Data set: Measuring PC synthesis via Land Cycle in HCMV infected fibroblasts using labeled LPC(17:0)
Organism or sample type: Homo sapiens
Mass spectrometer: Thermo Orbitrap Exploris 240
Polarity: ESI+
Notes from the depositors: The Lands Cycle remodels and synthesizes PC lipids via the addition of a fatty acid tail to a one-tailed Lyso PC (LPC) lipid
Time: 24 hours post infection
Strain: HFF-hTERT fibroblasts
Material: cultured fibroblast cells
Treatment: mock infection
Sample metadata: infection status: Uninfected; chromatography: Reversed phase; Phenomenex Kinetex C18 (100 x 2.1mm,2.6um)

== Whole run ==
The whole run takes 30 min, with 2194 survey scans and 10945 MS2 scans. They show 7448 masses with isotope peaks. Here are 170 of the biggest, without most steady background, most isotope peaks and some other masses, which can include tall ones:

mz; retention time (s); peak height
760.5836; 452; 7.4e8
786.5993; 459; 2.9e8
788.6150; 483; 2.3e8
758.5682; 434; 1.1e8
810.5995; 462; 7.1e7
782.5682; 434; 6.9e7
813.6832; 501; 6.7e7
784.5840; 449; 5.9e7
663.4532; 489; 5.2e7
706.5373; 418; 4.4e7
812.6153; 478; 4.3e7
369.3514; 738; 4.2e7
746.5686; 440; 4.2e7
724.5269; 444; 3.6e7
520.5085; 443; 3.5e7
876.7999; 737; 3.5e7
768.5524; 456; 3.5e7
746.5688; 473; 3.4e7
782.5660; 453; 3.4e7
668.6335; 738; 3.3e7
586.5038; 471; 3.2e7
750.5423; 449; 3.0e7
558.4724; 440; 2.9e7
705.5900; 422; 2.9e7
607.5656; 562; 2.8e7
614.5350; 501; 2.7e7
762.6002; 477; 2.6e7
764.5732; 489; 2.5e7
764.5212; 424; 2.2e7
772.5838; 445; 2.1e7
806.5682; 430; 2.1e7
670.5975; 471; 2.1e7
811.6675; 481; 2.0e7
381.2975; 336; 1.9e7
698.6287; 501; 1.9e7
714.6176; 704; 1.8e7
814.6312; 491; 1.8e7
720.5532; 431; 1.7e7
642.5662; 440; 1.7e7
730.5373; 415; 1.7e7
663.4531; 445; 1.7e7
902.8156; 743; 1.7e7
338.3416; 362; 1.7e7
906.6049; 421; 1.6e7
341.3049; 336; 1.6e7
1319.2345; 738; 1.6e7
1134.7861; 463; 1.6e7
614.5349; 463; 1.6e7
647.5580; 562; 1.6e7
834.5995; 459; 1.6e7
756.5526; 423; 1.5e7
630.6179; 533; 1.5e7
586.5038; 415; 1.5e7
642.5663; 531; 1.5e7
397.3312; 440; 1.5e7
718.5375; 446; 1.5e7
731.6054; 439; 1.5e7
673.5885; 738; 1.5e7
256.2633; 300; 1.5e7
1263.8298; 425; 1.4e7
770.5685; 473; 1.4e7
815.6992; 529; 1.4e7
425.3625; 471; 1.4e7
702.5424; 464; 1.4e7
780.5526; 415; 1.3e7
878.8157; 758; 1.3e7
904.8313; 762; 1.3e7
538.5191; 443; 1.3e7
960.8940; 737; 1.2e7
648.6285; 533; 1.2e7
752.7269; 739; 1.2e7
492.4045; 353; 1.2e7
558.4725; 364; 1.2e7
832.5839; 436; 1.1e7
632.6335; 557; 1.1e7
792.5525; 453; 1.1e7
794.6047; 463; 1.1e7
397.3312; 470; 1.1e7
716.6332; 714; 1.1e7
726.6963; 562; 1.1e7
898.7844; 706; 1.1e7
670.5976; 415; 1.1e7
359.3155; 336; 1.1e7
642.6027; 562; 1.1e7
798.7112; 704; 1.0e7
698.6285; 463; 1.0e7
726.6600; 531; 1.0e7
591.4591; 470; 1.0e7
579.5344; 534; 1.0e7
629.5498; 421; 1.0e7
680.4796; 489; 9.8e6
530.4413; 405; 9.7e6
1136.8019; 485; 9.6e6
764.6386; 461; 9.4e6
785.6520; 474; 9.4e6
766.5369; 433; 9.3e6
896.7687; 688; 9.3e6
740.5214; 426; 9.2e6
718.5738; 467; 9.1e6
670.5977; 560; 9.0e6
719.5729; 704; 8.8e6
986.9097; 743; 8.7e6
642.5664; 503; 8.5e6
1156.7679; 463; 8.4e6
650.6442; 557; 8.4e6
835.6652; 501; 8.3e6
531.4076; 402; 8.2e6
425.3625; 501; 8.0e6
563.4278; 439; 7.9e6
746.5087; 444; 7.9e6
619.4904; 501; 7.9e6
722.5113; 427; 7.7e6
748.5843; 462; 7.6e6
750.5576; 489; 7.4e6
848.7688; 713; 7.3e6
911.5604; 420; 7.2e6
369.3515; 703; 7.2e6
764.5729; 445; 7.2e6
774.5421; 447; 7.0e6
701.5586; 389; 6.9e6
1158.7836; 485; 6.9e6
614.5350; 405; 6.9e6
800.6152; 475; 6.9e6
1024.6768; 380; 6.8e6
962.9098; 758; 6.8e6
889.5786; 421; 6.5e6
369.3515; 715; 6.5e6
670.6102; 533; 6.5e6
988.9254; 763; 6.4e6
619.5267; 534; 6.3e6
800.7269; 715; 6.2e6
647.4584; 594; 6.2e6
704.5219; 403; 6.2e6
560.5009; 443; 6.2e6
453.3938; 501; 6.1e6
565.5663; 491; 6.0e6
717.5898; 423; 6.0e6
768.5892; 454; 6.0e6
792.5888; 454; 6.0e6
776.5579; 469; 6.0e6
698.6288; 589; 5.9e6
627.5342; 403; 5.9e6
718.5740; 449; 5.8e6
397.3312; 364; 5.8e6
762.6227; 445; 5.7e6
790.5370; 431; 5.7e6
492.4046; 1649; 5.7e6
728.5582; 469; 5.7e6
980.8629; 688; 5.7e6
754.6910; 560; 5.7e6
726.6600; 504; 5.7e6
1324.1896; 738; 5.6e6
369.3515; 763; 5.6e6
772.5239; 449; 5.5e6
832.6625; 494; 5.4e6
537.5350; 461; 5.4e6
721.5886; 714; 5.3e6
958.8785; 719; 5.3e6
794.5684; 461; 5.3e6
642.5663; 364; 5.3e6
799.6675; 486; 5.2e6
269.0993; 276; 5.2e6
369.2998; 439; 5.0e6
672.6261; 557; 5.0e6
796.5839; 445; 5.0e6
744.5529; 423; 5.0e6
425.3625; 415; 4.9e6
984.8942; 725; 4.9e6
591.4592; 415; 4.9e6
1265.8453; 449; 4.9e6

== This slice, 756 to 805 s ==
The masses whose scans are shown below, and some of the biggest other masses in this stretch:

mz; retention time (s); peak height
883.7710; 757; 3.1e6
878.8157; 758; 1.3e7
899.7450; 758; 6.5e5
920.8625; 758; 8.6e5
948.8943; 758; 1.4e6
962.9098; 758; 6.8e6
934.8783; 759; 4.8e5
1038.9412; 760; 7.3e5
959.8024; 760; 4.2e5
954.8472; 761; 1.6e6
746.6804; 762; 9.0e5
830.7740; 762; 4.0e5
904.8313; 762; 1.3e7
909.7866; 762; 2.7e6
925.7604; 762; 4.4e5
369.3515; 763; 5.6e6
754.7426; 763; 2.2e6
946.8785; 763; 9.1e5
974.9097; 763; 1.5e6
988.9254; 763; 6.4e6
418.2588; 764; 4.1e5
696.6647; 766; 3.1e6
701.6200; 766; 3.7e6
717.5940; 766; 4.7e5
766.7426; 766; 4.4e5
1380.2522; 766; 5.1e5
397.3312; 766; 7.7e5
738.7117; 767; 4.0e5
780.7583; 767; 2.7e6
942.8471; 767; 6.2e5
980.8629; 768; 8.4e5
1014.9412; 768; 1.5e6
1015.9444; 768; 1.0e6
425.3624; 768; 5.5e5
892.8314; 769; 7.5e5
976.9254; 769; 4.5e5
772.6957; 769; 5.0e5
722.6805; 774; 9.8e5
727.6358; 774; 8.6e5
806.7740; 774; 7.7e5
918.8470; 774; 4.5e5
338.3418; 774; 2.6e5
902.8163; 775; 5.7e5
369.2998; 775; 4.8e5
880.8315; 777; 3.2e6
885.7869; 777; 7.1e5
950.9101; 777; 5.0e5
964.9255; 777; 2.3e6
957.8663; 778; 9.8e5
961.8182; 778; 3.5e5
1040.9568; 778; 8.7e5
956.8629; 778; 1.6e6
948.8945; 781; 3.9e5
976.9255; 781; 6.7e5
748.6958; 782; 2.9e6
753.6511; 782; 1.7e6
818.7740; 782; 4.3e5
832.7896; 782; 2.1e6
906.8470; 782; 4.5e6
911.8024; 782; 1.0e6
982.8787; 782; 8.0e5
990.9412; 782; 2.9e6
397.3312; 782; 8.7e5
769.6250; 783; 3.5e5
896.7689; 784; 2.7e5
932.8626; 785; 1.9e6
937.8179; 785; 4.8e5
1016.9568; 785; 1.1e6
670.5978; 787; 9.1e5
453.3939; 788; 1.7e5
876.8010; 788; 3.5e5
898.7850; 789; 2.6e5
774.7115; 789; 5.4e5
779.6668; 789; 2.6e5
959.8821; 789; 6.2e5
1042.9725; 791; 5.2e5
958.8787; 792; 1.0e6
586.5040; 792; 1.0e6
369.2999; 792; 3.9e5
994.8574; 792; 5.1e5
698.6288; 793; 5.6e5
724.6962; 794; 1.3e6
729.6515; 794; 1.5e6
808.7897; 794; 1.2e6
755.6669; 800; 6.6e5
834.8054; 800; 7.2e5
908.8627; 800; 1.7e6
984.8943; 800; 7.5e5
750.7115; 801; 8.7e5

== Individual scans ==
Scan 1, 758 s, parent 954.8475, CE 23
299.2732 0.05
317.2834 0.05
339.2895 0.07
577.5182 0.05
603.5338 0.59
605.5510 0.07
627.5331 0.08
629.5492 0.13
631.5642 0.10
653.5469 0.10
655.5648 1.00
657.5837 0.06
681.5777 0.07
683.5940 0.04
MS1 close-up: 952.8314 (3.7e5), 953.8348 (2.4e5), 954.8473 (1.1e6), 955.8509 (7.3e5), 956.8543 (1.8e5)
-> Peaks explained: 655.5648 C43H75O4+, 631.5642 C41H75O4+, 629.5492 C41H73O4+, 603.5338 C39H71O4+. Level 3: TG 58:5 | C61H108O6 | [M+NH4]+. Sum composition; the individual chains are not resolved.

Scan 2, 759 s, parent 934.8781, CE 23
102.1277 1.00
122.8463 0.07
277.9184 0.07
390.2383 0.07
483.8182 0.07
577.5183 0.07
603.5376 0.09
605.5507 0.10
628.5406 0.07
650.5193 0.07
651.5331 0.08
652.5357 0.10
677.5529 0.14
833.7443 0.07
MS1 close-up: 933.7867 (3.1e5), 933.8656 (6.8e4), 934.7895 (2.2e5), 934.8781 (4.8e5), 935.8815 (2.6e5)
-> Best ion formula, uncertain: C59H116NO6+. (p = 0.87) Likely class: Glycerolipids.

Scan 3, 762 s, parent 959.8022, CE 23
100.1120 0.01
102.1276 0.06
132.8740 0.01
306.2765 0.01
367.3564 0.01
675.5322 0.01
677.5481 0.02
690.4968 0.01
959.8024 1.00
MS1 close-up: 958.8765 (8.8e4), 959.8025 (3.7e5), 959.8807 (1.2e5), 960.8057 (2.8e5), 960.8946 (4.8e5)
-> Comes out with scan 1, and the two masses fit one molecule, C61H108O6, as [M+NH4]+ there and [M+Na]+ here. So this ion is probably C61H108NaO6+.

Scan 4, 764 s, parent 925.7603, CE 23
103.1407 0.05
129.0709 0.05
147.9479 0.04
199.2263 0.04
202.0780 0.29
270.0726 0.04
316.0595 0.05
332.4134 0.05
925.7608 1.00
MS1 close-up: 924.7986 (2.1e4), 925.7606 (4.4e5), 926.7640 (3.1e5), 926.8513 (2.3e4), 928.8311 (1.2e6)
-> Composition C57H106KO6+; not identified further. Another ion of the same compound would help confirm this.

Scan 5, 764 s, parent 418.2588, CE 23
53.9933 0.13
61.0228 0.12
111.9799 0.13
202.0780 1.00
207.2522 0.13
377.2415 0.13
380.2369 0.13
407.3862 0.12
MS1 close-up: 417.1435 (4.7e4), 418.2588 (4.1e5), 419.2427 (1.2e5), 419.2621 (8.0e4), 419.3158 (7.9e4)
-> Best ion formula, uncertain: C24H36NO5+. A better scan would help confirm this. (p = 0.73).
Ranked candidates for C24H35NO5 [M+H]+: Decoquinate, CCCCCCCCCCOc1cc2c(O)c(C(=O)OCC)cnc2cc1OCC 0.21 | none of these 0.79

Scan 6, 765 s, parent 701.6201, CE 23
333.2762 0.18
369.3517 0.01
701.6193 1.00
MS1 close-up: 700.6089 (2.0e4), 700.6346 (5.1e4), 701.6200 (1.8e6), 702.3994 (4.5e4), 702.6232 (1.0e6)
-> A weak lead: CE 20:1, C47H82O2, [M+Na]+. (p = 0.63)

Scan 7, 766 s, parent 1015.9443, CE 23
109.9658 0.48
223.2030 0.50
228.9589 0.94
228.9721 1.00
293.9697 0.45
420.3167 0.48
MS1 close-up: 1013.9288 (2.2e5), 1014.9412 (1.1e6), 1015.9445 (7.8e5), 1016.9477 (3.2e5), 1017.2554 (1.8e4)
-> Best ion formula, uncertain: C65H124NO6+. What was isolated is the M+1 isotope of that ion.

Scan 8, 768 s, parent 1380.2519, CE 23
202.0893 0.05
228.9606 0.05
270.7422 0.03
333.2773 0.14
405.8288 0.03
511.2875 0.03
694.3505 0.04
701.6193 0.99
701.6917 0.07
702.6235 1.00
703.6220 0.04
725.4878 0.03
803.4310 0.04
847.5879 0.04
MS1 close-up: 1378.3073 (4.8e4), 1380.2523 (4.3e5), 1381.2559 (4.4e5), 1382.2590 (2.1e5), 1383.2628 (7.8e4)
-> Elutes with scan 6, and together they fit one molecule, C47H82O2, as [M+Na]+ there and [2M+Na]+ here. That would make the ion C94H164NaO4+.

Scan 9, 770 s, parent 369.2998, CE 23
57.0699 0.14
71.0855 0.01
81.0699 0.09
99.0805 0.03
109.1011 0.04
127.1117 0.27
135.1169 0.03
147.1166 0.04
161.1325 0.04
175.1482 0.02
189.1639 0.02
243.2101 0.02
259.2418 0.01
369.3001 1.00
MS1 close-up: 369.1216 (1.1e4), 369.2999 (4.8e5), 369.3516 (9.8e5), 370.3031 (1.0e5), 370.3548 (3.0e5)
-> Composition C22H41O4+; not identified further. (p = 1.00) Likely class: Fatty Acyls. May be an in-source fragment.

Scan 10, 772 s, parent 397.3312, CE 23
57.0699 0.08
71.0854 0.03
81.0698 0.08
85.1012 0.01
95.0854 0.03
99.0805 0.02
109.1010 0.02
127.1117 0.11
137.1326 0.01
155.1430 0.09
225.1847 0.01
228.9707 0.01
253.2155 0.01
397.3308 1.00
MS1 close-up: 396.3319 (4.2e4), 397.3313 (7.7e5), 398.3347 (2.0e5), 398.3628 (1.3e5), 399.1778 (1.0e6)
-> Composition C24H45O4+; not identified further. May be an in-source fragment. (p = 0.99)

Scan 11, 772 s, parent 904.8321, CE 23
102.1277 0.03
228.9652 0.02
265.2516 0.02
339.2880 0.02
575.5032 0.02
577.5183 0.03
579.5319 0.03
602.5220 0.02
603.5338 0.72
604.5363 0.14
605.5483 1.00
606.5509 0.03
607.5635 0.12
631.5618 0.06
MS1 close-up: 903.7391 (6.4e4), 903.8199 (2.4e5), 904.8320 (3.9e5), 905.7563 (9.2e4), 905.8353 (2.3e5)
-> Comes out with scan 4, and together they fit one molecule, C57H106O6, as [M+K]+ there and [M+NH4]+ here. [M+NH4]+ of TG 54:2, C57H106O6 (rule-based lipid annotation).

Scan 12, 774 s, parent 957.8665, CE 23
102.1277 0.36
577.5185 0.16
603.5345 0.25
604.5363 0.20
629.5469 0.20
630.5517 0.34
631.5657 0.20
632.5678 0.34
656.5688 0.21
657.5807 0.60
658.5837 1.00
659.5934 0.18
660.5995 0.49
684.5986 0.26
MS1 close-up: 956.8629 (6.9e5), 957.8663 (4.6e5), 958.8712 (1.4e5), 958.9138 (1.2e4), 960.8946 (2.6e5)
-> Composition C61H114NO6+; not identified further. What was isolated is the M+1 isotope of that ion.

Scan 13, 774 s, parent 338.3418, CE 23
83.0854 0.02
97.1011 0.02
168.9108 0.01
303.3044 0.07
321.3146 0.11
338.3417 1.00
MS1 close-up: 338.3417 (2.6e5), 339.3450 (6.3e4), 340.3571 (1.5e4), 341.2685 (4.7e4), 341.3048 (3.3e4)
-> Composition C22H44NO+; not identified further. (p = 1.00)

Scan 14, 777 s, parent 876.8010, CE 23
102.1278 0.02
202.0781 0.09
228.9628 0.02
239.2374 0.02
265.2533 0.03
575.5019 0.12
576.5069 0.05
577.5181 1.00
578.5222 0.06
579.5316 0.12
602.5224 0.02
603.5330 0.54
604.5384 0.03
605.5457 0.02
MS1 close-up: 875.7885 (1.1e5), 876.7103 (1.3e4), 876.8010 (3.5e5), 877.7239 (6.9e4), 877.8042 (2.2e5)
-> Lipid: TG 52:2 (C55H102O6, [M+NH4]+).

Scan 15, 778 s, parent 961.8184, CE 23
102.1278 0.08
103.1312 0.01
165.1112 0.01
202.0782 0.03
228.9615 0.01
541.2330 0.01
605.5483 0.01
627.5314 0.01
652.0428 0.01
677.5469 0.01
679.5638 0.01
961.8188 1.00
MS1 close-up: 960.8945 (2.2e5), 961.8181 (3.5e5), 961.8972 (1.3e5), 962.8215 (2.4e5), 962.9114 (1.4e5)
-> Composition C61H110NaO6+; not identified further.

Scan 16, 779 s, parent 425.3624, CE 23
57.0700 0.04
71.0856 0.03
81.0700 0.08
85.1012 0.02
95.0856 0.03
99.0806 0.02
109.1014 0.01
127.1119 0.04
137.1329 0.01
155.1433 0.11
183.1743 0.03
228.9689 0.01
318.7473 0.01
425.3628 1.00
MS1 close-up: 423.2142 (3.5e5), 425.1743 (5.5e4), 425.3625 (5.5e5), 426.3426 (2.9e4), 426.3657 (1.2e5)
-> Assigned ions: 155.1433 C10H19O+, 127.1119 C8H15O+, 81.0700 C6H9+, 57.0700 C4H9+. Composition C26H49O4+; not identified further. May be an in-source fragment. (p = 1.00)

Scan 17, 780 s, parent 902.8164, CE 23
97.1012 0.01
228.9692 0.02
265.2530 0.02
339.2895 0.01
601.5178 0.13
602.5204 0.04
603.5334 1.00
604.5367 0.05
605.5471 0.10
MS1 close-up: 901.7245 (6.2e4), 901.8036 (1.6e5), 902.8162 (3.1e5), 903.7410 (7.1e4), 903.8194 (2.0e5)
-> Best ion formula, uncertain: C57H108NO6+.

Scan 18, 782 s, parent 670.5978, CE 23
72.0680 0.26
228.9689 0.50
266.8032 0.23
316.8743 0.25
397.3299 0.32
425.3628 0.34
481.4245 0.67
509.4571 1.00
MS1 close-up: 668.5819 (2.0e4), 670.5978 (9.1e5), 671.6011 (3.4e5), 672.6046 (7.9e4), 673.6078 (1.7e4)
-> C40H80NO6+; most likely C40H76O6 as [M+NH4]+. No structure assigned. (p = 0.96) Likely class: Glycerolipids.

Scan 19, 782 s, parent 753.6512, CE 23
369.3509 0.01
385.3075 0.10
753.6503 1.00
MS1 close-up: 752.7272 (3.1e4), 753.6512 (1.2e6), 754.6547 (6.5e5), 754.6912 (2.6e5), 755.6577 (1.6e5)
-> Fragment formulas: 385.3075 C24H42NaO2+, 369.3509 C27H45+. A weak lead: CE 24:3, C51H86O2, [M+Na]+. (p = 0.63)

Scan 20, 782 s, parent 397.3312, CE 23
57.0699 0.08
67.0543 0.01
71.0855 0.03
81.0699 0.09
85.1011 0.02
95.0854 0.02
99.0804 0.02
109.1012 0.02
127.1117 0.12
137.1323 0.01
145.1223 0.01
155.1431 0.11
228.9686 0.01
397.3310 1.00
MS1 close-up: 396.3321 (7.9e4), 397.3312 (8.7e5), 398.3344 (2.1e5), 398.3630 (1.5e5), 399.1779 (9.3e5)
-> Composition C24H45O4+; not identified further. (p = 0.99) Likely class: Fatty Acyls. May be an in-source fragment.

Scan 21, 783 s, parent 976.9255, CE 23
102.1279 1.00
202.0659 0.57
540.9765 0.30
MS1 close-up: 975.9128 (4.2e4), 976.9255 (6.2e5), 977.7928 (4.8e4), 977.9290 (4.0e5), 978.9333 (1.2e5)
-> Composition C62H122NO6+; not identified further. (p = 0.92)

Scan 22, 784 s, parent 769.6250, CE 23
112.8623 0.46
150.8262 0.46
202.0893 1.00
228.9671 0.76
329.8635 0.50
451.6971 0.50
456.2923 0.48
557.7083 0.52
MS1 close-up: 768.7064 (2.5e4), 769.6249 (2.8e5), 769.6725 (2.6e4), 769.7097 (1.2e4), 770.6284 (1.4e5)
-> Elutes with scan 19, and together they fit one molecule, C51H86O2, as [M+Na]+ there and [M+K]+ here. So this ion is probably C51H86KO2+.

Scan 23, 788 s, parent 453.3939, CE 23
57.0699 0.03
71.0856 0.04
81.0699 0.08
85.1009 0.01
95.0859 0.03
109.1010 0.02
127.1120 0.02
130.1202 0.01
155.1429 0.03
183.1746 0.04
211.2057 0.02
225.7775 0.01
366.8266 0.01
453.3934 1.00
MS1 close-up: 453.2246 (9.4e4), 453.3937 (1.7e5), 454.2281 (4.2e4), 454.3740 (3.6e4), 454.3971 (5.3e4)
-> Fragment formulas: 183.1746 C12H23O+, 81.0699 C6H9+. Composition C28H53O4+; not identified further. May be an in-source fragment. (p = 0.94)

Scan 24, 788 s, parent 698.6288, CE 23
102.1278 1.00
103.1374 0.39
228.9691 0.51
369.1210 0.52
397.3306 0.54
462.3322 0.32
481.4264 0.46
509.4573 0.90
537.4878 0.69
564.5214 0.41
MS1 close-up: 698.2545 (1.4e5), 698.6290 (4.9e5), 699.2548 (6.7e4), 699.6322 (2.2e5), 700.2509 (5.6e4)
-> Assigned ions: 537.4878 C34H65O4+, 509.4573 C32H61O4+, 397.3306 C24H45O4+. Composition C42H84NO6+; not identified further. (p = 0.99) Likely class: Glycerolipids.

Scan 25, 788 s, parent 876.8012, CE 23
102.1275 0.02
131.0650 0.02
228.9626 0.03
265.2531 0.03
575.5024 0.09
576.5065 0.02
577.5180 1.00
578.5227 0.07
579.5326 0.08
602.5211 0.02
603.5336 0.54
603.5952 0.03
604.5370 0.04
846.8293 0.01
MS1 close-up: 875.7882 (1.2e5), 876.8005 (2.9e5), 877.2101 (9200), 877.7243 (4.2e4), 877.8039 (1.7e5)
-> triacylglycerol; TG 52:2; C55H102O6; [M+NH4]+.

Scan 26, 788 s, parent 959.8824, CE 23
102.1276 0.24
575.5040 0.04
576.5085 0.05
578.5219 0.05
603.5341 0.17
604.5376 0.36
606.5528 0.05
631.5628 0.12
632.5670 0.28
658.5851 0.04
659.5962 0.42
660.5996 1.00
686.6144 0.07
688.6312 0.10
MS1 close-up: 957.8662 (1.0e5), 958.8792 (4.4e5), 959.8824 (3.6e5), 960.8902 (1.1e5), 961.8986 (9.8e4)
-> Best ion formula, uncertain: C61H116NO6+. What was isolated is the M+1 isotope of that ion.

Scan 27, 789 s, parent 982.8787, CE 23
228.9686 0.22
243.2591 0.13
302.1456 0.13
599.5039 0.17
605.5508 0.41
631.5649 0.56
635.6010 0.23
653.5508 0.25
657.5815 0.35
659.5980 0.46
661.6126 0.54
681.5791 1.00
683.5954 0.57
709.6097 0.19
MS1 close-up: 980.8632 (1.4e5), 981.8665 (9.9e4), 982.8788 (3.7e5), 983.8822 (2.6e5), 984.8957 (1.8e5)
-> Assigned product ions: 683.5954 C45H79O4+, 681.5791 C45H77O4+, 661.6126 C43H81O4+, 631.5649 C41H75O4+. Composition C63H116NO6+; not identified further. (p = 0.98) Likely class: Glycerolipids.

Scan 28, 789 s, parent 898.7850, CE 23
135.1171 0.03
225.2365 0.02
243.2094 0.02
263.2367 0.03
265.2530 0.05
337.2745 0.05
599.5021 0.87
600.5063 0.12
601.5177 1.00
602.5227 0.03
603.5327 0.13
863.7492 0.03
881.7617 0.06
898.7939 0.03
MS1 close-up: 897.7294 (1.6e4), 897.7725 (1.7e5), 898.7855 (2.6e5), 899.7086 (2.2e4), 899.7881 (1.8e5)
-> C57H104NO6+; most likely C57H100O6 as [M+NH4]+. No structure assigned. (p = 0.97)

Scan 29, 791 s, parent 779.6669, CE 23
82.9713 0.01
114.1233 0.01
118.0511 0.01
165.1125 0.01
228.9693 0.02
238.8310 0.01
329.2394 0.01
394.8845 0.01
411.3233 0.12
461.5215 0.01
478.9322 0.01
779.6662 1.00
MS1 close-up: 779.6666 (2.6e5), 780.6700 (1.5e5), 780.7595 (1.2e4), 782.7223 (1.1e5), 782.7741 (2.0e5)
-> A weak lead: CE 26:4, C53H88O2, [M+Na]+. Another ion of the same compound would help confirm this. (p = 0.51)

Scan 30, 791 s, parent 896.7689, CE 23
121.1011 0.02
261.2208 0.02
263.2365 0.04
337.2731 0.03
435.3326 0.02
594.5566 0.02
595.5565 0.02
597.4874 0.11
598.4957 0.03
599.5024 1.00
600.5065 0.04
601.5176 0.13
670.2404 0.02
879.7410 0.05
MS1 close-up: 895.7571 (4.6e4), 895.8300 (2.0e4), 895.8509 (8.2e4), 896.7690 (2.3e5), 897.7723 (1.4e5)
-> [M+NH4]+ of TG 54:6, C57H98O6 (rule-based lipid annotation). Only the total of carbons and double bonds is known.

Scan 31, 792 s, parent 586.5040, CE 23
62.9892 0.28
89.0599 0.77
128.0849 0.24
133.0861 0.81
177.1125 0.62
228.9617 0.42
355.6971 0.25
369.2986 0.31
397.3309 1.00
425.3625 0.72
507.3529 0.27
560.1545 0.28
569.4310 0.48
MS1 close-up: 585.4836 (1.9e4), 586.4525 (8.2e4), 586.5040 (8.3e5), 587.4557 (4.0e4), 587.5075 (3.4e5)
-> Best ion formula, uncertain: C34H68NO6+.

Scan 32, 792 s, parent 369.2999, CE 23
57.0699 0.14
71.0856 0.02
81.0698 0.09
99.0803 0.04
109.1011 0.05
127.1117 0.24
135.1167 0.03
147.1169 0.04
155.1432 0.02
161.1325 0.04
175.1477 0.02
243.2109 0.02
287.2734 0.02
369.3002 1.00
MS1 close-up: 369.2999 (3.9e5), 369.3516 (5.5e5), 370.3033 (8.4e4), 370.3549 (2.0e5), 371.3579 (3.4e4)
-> Composition C22H41O4+; not identified further. (p = 1.00) Likely class: Fatty Acyls. May be an in-source fragment.

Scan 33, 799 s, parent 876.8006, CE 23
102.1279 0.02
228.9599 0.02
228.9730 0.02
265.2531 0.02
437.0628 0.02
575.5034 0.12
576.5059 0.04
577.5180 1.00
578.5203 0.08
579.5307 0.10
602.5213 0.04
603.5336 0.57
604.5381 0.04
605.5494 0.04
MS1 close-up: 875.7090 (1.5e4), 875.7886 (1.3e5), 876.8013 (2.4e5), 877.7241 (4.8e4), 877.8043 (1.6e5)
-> Assigned ions: 603.5336 C39H71O4+, 577.5180 C37H69O4+, 575.5034 C37H67O4+. [M+NH4]+ of TG 52:2, C55H102O6 (rule-based lipid annotation).

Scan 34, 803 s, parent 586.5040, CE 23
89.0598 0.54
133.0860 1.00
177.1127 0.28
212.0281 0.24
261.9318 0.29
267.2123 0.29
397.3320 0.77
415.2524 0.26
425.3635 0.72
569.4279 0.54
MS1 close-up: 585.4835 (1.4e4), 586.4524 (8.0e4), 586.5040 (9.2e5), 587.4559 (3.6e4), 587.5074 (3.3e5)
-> Assigned product ions: 425.3635 C26H49O4+, 397.3320 C24H45O4+. Best ion formula, uncertain: C34H68NO6+.

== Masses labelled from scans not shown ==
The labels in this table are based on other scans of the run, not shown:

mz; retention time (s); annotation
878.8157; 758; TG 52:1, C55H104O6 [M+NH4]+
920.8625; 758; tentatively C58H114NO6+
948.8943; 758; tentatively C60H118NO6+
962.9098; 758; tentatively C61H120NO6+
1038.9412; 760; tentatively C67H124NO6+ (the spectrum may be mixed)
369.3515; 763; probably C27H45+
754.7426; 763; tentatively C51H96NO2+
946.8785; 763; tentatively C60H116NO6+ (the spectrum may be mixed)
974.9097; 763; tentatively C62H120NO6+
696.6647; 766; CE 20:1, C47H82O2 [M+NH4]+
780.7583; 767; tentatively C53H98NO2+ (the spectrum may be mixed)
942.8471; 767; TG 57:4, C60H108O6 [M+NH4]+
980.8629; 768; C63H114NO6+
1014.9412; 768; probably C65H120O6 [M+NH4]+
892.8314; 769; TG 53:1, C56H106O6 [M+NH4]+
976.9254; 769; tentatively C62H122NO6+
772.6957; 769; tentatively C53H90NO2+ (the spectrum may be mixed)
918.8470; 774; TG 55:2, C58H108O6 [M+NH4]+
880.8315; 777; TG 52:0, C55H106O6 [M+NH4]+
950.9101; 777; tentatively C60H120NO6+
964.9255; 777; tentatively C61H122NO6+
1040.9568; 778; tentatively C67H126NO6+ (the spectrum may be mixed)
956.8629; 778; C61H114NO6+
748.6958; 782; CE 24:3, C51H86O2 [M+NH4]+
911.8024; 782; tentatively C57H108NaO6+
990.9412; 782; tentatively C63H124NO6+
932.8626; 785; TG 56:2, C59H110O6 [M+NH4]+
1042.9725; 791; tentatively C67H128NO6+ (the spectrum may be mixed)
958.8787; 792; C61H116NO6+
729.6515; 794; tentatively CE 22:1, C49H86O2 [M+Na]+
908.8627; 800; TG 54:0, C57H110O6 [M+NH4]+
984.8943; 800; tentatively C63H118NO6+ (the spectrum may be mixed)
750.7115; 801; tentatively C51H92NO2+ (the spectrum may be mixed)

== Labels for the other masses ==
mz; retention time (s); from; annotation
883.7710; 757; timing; probably [M+Na]+ of the molecule that gives 878.8157 (TG 52:1)
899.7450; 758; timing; probably [M+K]+ of the molecule that gives 878.8157 (TG 52:1)
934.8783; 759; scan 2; tentatively C59H116NO6+
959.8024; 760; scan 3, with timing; probably [M+Na]+ of the molecule that gives 954.8472 (TG 58:5)
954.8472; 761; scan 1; TG 58:5, C61H108O6 [M+NH4]+
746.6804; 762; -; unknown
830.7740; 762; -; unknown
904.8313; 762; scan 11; TG 54:2, C57H106O6 [M+NH4]+
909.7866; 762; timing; probably [M+Na]+ of the molecule that gives 904.8313 (TG 54:2)
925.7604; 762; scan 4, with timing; probably [M+K]+ of the molecule that gives 904.8313 (TG 54:2)
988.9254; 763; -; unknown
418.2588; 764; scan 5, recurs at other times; tentatively C24H36NO5+ (perhaps background, or a peak's tail)
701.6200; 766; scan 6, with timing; probably [M+Na]+ of the molecule that gives 696.6647 (CE 20:1)
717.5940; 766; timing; probably [M+K]+ of the molecule that gives 696.6647 (CE 20:1)
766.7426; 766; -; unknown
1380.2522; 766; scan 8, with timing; probably [2M+Na]+ of the molecule that gives 696.6647 (CE 20:1)
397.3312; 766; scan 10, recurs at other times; C24H45O4+ (perhaps background, or a peak's tail)
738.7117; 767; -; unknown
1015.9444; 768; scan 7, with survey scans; probably an isotope peak of 1014.9412
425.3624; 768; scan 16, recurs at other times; C26H49O4+ (perhaps background, or a peak's tail)
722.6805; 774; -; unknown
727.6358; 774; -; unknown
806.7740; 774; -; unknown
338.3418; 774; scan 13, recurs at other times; C22H44NO+ (perhaps background, or a peak's tail)
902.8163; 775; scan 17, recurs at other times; tentatively C57H108NO6+ (perhaps background, or a peak's tail)
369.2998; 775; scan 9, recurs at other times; C22H41O4+ (perhaps background, or a peak's tail)
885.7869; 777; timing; probably [M+Na]+ of the molecule that gives 880.8315 (TG 52:0)
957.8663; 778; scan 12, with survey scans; probably an isotope peak of 956.8629
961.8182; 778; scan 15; probably C61H110NaO6+
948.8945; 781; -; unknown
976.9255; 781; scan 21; C62H122NO6+
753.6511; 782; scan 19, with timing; probably [M+Na]+ of the molecule that gives 748.6958 (CE 24:3)
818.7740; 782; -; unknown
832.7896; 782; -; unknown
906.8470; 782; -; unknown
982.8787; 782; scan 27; C63H116NO6+
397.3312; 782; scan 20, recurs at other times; C24H45O4+ (perhaps background, or a peak's tail)
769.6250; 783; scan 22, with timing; probably [M+K]+ of the molecule that gives 748.6958 (CE 24:3)
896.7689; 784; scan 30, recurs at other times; TG 54:6, C57H98O6 [M+NH4]+ (perhaps background, or a peak's tail)
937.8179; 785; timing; probably [M+Na]+ of the molecule that gives 932.8626 (TG 56:2)
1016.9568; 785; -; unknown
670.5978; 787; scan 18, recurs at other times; probably C40H76O6 [M+NH4]+ (perhaps background, or a peak's tail)
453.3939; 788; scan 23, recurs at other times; C28H53O4+ (perhaps background, or a peak's tail)
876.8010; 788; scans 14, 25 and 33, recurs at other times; TG 52:2, C55H102O6 [M+NH4]+ (perhaps background, or a peak's tail)
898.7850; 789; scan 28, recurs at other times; probably C57H100O6 [M+NH4]+ (perhaps background, or a peak's tail)
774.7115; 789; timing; probably [M+NH4]+ of the molecule that gives 779.6668 (tentatively CE 26:4)
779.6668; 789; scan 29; tentatively CE 26:4, C53H88O2 [M+Na]+
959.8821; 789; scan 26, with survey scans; probably an isotope peak of 958.8787
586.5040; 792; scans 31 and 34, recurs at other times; tentatively C34H68NO6+ (perhaps background, or a peak's tail)
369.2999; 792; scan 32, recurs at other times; C22H41O4+ (perhaps background, or a peak's tail)
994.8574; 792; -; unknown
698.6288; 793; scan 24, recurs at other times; C42H84NO6+ (perhaps background, or a peak's tail)
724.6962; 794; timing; probably [M+NH4]+ of the molecule that gives 729.6515 (tentatively CE 22:1)
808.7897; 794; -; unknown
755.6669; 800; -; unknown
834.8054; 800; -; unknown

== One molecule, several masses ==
- At 758 s, 3 masses probably come from one molecule, TG 52:1 (C55H104O6): 878.8157 [M+NH4]+, 883.7710 [M+Na]+ and 899.7450 [M+K]+.
- At 761 s, 2 masses probably come from one molecule, TG 58:5 (C61H108O6): 954.8472 [M+NH4]+ and 959.8024 [M+Na]+.
- At 762 s, 3 masses probably come from one molecule, TG 54:2 (C57H106O6): 904.8313 [M+NH4]+, 909.7866 [M+Na]+ and 925.7604 [M+K]+.
- At 766 s, 4 masses probably come from one molecule, CE 20:1 (C47H82O2): 696.6647 [M+NH4]+, 701.6200 [M+Na]+, 717.5940 [M+K]+ and 1380.2522 [2M+Na]+.
- At 777 s, 2 masses probably come from one molecule, TG 52:0 (C55H106O6): 880.8315 [M+NH4]+ and 885.7869 [M+Na]+.
- At 782 s, 3 masses probably come from one molecule, CE 24:3 (C51H86O2): 748.6958 [M+NH4]+, 753.6511 [M+Na]+ and 769.6250 [M+K]+.
- At 785 s, 2 masses probably come from one molecule, TG 56:2 (C59H110O6): 932.8626 [M+NH4]+ and 937.8179 [M+Na]+.
- At 789 s, 2 masses probably come from one molecule, tentatively CE 26:4 (C53H88O2): 779.6668 [M+Na]+ and 774.7115 [M+NH4]+.
- At 794 s, 2 masses probably come from one molecule, tentatively CE 22:1 (C49H86O2): 729.6515 [M+Na]+ and 724.6962 [M+NH4]+.